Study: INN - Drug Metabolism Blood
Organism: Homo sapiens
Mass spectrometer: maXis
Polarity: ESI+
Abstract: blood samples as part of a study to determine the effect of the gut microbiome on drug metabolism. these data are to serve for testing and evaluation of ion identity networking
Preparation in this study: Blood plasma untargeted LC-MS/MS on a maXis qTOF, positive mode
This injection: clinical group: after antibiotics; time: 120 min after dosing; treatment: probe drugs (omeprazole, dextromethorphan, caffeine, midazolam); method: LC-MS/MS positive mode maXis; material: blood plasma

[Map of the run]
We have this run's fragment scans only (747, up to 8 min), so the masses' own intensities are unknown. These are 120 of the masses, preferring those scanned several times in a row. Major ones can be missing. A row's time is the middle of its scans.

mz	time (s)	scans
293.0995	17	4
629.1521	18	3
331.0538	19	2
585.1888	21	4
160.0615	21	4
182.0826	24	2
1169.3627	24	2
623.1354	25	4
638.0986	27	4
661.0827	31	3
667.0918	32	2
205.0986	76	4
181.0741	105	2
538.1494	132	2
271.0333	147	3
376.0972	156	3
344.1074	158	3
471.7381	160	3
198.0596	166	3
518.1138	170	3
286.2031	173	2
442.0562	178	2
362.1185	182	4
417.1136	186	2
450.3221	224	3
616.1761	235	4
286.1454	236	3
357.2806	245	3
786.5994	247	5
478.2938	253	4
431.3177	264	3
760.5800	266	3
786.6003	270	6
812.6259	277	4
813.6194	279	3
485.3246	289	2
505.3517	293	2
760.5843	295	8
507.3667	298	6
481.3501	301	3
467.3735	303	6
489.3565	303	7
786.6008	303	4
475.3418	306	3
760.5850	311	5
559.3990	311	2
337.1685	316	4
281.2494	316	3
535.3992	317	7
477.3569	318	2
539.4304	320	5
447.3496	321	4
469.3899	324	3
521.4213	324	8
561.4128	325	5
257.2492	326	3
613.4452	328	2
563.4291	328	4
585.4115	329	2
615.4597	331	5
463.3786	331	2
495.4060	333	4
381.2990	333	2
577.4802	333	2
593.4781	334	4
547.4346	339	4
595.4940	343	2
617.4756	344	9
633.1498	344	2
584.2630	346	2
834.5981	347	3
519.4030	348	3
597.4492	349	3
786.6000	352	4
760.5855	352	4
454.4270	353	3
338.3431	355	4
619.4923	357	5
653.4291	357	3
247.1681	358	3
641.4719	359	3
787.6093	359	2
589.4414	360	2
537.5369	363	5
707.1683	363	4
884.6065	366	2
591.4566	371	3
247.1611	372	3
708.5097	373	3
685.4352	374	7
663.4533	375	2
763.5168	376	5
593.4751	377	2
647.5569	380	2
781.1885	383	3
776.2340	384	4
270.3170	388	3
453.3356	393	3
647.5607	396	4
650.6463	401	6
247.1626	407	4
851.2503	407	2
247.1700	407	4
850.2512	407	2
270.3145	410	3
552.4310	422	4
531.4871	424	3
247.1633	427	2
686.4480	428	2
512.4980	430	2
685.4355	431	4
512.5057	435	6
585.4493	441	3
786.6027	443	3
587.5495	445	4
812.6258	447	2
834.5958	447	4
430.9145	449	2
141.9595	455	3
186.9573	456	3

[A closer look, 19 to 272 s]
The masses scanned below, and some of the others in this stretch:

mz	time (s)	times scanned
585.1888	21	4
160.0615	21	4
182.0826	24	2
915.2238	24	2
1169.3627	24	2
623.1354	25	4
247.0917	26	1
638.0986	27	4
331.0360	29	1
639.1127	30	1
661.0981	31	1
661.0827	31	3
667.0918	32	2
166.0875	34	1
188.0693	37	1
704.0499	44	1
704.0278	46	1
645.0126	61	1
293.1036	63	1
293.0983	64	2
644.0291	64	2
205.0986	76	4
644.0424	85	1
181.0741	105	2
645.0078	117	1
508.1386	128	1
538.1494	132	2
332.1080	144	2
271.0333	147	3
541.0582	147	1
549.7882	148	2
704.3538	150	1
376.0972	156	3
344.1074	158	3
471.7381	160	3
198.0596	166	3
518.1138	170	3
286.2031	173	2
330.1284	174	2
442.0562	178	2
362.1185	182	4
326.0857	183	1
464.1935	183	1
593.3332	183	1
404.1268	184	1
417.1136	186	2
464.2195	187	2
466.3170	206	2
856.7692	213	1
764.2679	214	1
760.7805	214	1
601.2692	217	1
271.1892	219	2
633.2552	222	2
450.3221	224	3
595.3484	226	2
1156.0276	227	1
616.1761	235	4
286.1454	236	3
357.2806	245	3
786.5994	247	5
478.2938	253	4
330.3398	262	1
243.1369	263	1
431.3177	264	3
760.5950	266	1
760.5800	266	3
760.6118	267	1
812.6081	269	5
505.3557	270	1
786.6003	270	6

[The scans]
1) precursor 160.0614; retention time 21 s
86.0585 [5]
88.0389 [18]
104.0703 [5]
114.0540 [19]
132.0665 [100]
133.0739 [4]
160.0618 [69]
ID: Ion C6H10NO4+, likely [M+H]+ of C6H9NO4; structure open.
Assigned peaks: 160.0618 C6H10NO4+ precursor; 132.0665 C5H10NO3+ loss of CO; 114.0540 C5H8NO2+ loss of CH2O2; 104.0703 C4H10NO2+ loss of C2O2; 88.0389 C3H6NO2+ loss of C3H4O2
Structure candidates, most likely first: 2-(2-oxomorpholin-4-yl)acetic acid, O=C(O)CN1CCOC(=O)C1 as [M+H]+ (0.11); N-(2-hydroxyethyl)iminodiacetic acid, O=C(O)CN(CCO)CC(=O)O as [M+H-H2O]+ (0.07); none of these (0.82)

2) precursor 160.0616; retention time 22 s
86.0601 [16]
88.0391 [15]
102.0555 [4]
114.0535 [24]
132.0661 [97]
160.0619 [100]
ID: Ion C6H10NO4+, likely [M+H]+ of C6H9NO4; structure open.
Assigned peaks: 160.0619 C6H10NO4+ precursor; 132.0661 C5H10NO3+ loss of CO; 102.0555 C4H8NO2+ loss of C2H2O2; 88.0391 C3H6NO2+ loss of C3H4O2; 86.0601 C4H8NO+ loss of C2H2O3
Structure candidates, most likely first: 2-(2-oxomorpholin-4-yl)acetic acid, O=C(O)CN1CCOC(=O)C1 as [M+H]+ (0.11); N-(2-hydroxyethyl)iminodiacetic acid, O=C(O)CN(CCO)CC(=O)O as [M+H-H2O]+ (0.07); none of these (0.82)

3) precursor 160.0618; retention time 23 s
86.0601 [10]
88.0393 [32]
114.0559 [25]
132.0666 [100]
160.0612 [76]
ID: Ion C6H10NO4+, likely [M+H]+ of C6H9NO4; structure open.
Assigned peaks: 160.0612 C6H10NO4+ precursor; 132.0666 C5H10NO3+ loss of CO; 114.0559 C5H8NO2+ loss of CH2O2; 88.0393 C3H6NO2+ loss of C3H4O2; 86.0601 C4H8NO+ loss of C2H2O3
Structure candidates, most likely first: 2-(2-oxomorpholin-4-yl)acetic acid, O=C(O)CN1CCOC(=O)C1 as [M+H]+ (0.11); N-(2-hydroxyethyl)iminodiacetic acid, O=C(O)CN(CCO)CC(=O)O as [M+H-H2O]+ (0.07); none of these (0.82)

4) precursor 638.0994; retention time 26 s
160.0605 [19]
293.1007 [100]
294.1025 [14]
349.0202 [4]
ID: Formula candidates: C26H24NO18+ 0.43; C30H24NO13S+ 0.10. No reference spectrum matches.

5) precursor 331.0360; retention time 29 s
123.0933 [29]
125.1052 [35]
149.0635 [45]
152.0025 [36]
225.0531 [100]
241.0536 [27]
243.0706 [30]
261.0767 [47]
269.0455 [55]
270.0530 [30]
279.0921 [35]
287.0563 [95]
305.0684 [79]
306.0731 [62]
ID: Low-mass fragments fit 123.0933 C7H11N2+. Formula: undetermined. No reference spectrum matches.

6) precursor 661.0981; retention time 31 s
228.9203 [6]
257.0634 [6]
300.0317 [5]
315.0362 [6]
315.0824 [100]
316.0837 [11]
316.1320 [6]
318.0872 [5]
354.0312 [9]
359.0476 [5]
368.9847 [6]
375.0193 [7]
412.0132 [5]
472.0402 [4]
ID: Formula candidates: C29H25O18+ 0.17. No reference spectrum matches.

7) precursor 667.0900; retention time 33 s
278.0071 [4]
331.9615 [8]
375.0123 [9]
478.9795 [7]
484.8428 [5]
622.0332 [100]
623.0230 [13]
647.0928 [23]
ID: Neutral losses: HF to 647.0928, C2H7N to 622.0332. Formula: undetermined. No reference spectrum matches.

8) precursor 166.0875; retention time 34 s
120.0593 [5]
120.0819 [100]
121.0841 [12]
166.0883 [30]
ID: Phenylalanine, NC(Cc1ccccc1)C(=O)O; C9H11NO2, [M+H]+. No standard was run. Class: Carboxylic acids and derivatives.
Assigned peaks: 166.0883 C9H12NO2+ precursor; 120.0819 C8H10N+ phenylalanine immonium
Structure candidates for C9H11NO2 [M+H]+, most likely first: Phenylalanine, NC(Cc1ccccc1)C(=O)O (0.91); none of these (0.09)

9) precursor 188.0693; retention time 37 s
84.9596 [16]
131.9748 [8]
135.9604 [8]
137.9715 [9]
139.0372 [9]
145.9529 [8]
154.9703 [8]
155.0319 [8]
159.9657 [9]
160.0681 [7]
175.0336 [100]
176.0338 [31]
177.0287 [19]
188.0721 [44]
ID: Elutes with scan 8, and together they fit one molecule, C9H11NO2, as [M+H]+ there and [M+Na]+ here. That would make the ion C9H11NNaO2+.

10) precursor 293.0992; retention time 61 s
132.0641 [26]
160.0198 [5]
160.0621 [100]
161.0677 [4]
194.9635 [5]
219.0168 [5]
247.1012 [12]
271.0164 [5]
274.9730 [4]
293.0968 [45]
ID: [M+H]+ of C10H16N2O8; best candidate, uncertain: EDTA, O=C(O)CN(CCN(CC(=O)O)CC(=O)O)CC(=O)O. Class: Carboxylic acids and derivatives. A better scan would help confirm this.
Assigned peaks: 293.0968 C10H17N2O8+ precursor; 219.0168 C7H7O8+ loss of C3H10N2; 160.0621 C6H10NO4+ loss of C4H7NO4
Structure candidates for C10H16N2O8 [M+H]+, most likely first: EDTA, O=C(O)CN(CCN(CC(=O)O)CC(=O)O)CC(=O)O (0.61); O=COCN(CCN(CC(=O)O)CC(=O)O)COC=O (0.07); EDDS, O=C(O)CC(NCCNC(CC(=O)O)C(=O)O)C(=O)O (0.03); none of these (0.29)

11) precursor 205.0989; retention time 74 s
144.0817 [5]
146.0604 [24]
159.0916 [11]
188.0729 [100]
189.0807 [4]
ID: [M+H]+ of C11H12N2O2, probably Tryptophan, NC(Cc1c[nH]c2ccccc12)C(=O)O. Class: Indoles and derivatives.
Assigned peaks: 188.0729 C11H10NO2+ loss of NH3; 159.0916 C10H11N2+ tryptophan immonium; 146.0604 C9H8NO+ loss of C2H5NO; 144.0817 C10H10N+ loss of CH3NO2
Structure candidates for C11H12N2O2 [M+H]+, most likely first: Tryptophan, NC(Cc1c[nH]c2ccccc12)C(=O)O (0.82); none of these (0.18)

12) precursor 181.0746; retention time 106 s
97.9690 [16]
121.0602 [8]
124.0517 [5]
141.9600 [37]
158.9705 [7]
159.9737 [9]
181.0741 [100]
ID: Likely inorganic or metal-containing ion.

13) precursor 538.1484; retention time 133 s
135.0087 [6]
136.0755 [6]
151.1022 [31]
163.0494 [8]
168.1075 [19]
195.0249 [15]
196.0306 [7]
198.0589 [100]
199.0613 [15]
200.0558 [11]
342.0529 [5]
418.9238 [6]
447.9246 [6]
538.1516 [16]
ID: Best ion formula, uncertain: C23H28N3O10S+.
Assigned peaks: 538.1516 C23H28N3O10S+ precursor; 198.0589 C9H12NO2S+; 136.0755 C8H10NO+

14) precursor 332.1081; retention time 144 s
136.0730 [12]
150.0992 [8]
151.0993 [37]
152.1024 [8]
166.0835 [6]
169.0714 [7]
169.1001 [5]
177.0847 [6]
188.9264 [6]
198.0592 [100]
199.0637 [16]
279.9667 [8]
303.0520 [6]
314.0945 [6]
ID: [M+H]+ of C16H17N3O3S, probably COc1c(C)cnc(CS(=O)c2nc3ccc(O)cc3[nH]2)c1C.
Assigned peaks: 314.0945 C16H16N3O2S+ loss of H2O; 198.0592 C9H12NO2S+ from *S(=O)Cc1ncc(C)c(OC)c1C; 169.1001 C8H13N2O2+ loss of C8H5NOS; 136.0730 C3H10N3O3+ loss of C13H8S
Structure candidates for C16H17N3O3S [M+H]+, most likely first: COc1c(C)cnc(CS(=O)c2nc3ccc(O)cc3[nH]2)c1C (0.72); COc1c(C)cnc(CS(=O)c2nc3c([nH]2)C=CCC3=O)c1C (0.03); none of these (0.25)

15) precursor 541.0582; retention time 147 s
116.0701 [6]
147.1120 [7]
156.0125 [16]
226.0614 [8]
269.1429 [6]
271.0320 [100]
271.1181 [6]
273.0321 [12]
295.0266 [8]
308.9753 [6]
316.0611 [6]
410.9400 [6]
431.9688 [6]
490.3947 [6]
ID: Possibly a dimer of the ion at 271.0320. Low-mass fragments fit 147.1120 C6H15N2O2+, 116.0701 C5H10NO2+. Formula: undetermined. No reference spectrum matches.

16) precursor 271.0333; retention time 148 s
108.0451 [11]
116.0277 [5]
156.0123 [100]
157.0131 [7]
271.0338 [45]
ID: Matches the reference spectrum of sulfamethizole. Formula C9H10N4O2S2, ion [M+H]+, structure Cc1nnc(NS(=O)(=O)c2ccc(N)cc2)s1.
Assigned peaks: 271.0338 C9H11N4O2S2+ precursor; 156.0123 C6H6NO2S+ from *S(=O)(=O)c1ccc(N)cc1; 116.0277 C3H6N3S+ loss of C6H5NO2S; 108.0451 C6H6NO+ loss of C3H5N3OS2

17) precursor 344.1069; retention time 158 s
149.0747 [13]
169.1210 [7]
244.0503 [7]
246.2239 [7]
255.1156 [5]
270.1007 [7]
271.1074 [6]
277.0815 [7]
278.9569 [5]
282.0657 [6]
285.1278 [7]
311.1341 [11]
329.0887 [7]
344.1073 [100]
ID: Best ion formula, uncertain: C17H18N3O3S+. This ion alone may not settle the call.

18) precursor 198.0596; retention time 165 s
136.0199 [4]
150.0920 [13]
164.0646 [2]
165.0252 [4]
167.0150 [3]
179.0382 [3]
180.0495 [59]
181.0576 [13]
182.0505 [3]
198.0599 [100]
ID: Ion C9H12NO2S+, likely [M+H]+ of C9H11NO2S; structure open.
Assigned peaks: 198.0599 C9H12NO2S+ precursor; 180.0495 C9H10NOS+ loss of H2O; 150.0920 C9H12NO+ loss of OS

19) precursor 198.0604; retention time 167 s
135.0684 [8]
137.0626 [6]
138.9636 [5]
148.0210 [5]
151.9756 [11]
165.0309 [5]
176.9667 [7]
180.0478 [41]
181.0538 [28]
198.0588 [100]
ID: Ion formula C9H12NO2S+; adduct and structure open. A better scan would help confirm this.

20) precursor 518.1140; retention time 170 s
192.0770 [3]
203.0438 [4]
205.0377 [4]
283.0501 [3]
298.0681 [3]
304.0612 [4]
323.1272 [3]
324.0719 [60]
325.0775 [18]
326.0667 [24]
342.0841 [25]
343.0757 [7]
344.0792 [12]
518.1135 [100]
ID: [M+H]+ of C24H21ClFN3O7; a weak lead is 1-hydroxymidazolam beta-glucuronide, O=C(O)C1OC(OCc2ncc3n2-c2ccc(Cl)cc2C(c2ccccc2F)=NC3)C(O)C(O)C1O or something close to it. Class: Benzodiazepines.
Assigned peaks: 518.1135 C24H22ClFN3O7+ precursor; 342.0841 C18H14ClFN3O+ loss of C6H8O6; 203.0438 C4H12ClN2O5+

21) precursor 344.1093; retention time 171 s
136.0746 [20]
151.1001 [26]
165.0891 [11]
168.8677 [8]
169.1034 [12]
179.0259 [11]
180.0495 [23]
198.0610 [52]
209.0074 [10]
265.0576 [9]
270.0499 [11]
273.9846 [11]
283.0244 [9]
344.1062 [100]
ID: Formula candidates: C15H23NO4PS+ 0.13. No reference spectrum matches.

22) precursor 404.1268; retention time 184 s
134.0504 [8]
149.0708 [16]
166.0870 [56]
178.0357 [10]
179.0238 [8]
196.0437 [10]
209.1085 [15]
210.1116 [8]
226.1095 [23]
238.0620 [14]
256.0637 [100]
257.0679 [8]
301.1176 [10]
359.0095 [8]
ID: Best ion formula, uncertain: C19H22N3O5S+.
Assigned peaks: 301.1176 C16H17N2O4+ loss of C3H5NOS; 238.0620 C13H8N3O2+ loss of C6H14O3S; 226.1095 C11H16NO4+ loss of C8H6N2OS; 209.1085 C14H13N2+ loss of C5H9NO5S; 196.0437 C9H10NO2S+; 166.0870 C9H12NO2+; 149.0708 C8H9N2O+
Structure candidates for C19H21N3O5S [M+H]+, most likely first: CCOC(=O)c1cnc(CS(=O)c2nc3ccc(OC)cc3[nH]2)c(C)c1OC (in silico) (0.11); none of these (0.89)

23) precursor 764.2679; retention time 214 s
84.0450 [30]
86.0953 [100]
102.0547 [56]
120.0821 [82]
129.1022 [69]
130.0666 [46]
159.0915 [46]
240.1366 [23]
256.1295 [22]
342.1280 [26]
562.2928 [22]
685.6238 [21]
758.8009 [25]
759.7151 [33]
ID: Low-mass fragments fit 120.0821 C8H10N+, 102.0547 C4H8NO2+, 86.0953 C5H12N+. Possible markers: 120.0821 (phenylalanine immonium), 86.0953 (leucine or isoleucine immonium). Formula: undetermined. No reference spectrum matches.

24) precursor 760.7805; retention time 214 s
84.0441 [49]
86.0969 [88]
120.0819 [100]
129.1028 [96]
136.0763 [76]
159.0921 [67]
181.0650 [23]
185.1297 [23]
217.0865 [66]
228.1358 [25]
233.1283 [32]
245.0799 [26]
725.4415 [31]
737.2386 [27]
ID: Low-mass fragments fit 86.0969 C5H12N+. Possible markers: 86.0969 (leucine or isoleucine immonium). Formula: undetermined. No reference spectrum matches.

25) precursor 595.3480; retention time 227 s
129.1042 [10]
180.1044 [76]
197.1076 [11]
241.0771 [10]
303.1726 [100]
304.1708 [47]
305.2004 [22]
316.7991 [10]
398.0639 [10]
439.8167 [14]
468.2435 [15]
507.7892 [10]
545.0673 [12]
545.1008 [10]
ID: Best ion formula, uncertain: C33H45N4O6+. What was isolated is the M+2 isotope of that ion.

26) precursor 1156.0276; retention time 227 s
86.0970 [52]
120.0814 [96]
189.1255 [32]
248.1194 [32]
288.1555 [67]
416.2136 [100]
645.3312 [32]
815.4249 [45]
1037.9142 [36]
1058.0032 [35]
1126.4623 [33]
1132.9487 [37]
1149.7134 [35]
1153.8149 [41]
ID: Low-mass fragments fit 86.0970 C5H12N+. Possible markers: 86.0970 (leucine or isoleucine immonium). Formula: undetermined. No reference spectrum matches.

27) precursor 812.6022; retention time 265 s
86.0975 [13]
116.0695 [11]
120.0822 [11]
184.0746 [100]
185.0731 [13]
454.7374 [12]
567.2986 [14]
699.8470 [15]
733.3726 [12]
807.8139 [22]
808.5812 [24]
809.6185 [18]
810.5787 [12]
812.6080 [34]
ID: Low-mass fragments fit 116.0695 C5H10NO2+, 86.0975 C5H12N+. Formula: undetermined. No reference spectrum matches.

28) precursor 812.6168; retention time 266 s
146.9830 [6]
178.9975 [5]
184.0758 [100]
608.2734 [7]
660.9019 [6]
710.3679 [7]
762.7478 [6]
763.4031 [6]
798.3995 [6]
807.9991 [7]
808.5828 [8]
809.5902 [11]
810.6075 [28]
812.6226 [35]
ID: Ion C46H87NO8P+, likely [M+H]+ of C46H86NO8P; structure open. Class: Glycerophospholipids.

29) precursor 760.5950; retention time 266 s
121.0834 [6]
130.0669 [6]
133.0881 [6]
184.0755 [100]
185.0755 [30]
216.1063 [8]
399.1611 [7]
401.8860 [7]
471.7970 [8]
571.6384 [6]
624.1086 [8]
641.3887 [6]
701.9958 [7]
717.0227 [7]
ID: Ion C42H83NO8P+, likely [M+H]+ of C42H82NO8P; structure open. A better scan would help confirm this.
Assigned peaks: 130.0669 C9H8N+

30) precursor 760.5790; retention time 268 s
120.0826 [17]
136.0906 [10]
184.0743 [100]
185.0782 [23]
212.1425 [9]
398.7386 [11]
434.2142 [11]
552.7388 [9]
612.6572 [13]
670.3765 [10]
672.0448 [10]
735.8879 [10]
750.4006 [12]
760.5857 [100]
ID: A weak lead: PC 34:1, C42H82NO8P, [M+H]+.
Assigned peaks: 760.5857 C42H83NO8P+ precursor; 184.0743 C5H15NO4P+; 120.0826 C8H10N+

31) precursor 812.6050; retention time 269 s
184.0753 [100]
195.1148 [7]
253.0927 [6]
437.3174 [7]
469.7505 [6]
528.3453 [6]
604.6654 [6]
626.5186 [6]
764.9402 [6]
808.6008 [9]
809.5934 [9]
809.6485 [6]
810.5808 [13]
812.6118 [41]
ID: A weak lead: PC 38:4, C46H84NO8P, [M+H]+. What was isolated is the M+2 isotope of that ion.

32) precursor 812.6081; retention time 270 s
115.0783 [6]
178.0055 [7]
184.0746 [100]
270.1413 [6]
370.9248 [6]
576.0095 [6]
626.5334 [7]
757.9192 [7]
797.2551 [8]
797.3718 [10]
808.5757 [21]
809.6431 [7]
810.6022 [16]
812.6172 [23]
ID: Likely the lipid PC 38:3 (C46H86NO8P, [M+H]+). A better scan would help confirm this.
Assigned peaks: 812.6172 C46H87NO8P+ precursor; 184.0746 C5H15NO4P+

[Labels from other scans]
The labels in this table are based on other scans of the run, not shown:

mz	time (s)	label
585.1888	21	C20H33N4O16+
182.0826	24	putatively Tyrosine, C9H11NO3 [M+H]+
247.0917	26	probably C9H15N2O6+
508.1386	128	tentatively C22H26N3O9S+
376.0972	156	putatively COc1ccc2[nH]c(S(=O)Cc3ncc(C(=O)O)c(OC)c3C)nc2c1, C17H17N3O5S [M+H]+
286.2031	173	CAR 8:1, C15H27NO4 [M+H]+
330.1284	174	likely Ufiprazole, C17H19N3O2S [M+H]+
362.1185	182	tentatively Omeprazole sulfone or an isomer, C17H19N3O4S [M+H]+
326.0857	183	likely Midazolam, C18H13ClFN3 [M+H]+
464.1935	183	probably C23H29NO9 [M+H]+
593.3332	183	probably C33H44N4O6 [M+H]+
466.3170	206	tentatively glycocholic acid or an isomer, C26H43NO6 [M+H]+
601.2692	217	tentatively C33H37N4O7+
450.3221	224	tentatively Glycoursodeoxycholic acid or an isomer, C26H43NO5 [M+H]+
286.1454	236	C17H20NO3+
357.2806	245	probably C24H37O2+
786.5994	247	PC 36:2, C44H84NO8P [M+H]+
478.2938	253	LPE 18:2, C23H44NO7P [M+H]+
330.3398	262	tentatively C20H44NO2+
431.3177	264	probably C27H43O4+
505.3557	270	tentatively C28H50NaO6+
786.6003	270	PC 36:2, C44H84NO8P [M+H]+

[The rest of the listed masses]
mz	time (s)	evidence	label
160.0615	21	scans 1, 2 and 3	probably C6H9NO4 [M+H]+
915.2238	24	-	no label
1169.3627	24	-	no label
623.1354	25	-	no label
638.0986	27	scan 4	no label
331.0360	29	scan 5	no label
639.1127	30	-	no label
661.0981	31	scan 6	no label
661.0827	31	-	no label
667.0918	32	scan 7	no label
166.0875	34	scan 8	Phenylalanine, C9H11NO2 [M+H]+
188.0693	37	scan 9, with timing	probably [M+Na]+ of the molecule that gives 166.0875 (Phenylalanine)
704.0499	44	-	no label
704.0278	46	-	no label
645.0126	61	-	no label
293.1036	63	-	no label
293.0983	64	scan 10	tentatively EDTA, C10H16N2O8 [M+H]+, usually a lab contaminant
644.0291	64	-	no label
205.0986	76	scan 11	likely Tryptophan, C11H12N2O2 [M+H]+
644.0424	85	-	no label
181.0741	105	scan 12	probably an inorganic or metal-containing ion
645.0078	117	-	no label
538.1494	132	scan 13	tentatively C23H28N3O10S+
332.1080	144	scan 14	likely COc1c(C)cnc(CS(=O)c2nc3ccc(O)cc3[nH]2)c1C, C16H17N3O3S [M+H]+
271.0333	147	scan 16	putatively sulfamethizole, C9H10N4O2S2 [M+H]+, often an added standard
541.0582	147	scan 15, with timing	probably [2M+H]+ of the molecule that gives 271.0333 (putatively sulfamethizole), often an added standard
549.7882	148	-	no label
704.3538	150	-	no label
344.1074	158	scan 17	tentatively C17H18N3O3S+
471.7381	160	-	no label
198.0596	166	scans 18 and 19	probably C9H11NO2S [M+H]+
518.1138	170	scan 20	tentatively 1-hydroxymidazolam beta-glucuronide or an isomer, C24H21ClFN3O7 [M+H]+
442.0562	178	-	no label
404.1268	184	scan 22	tentatively C19H22N3O5S+
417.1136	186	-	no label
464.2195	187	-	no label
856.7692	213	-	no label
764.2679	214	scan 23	no label
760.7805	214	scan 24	no label
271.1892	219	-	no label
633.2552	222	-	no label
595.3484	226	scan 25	perhaps an isotope peak of C33H45N4O6+
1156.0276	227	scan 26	no label
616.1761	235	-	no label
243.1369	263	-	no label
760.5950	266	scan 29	probably C42H82NO8P [M+H]+
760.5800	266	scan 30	tentatively PC 34:1, C42H82NO8P [M+H]+
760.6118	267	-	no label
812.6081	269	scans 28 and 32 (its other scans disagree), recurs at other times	likely PC 38:3, C46H86NO8P [M+H]+ (perhaps background, or a peak's tail)

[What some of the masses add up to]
- At 34 s, 2 masses probably come from one molecule, Phenylalanine (C9H11NO2): 166.0875 [M+H]+ and 188.0693 [M+Na]+.
- At 147 s, 2 masses probably come from one molecule, putatively sulfamethizole (C9H10N4O2S2), often an added standard: 271.0333 [M+H]+ and 541.0582 [2M+H]+.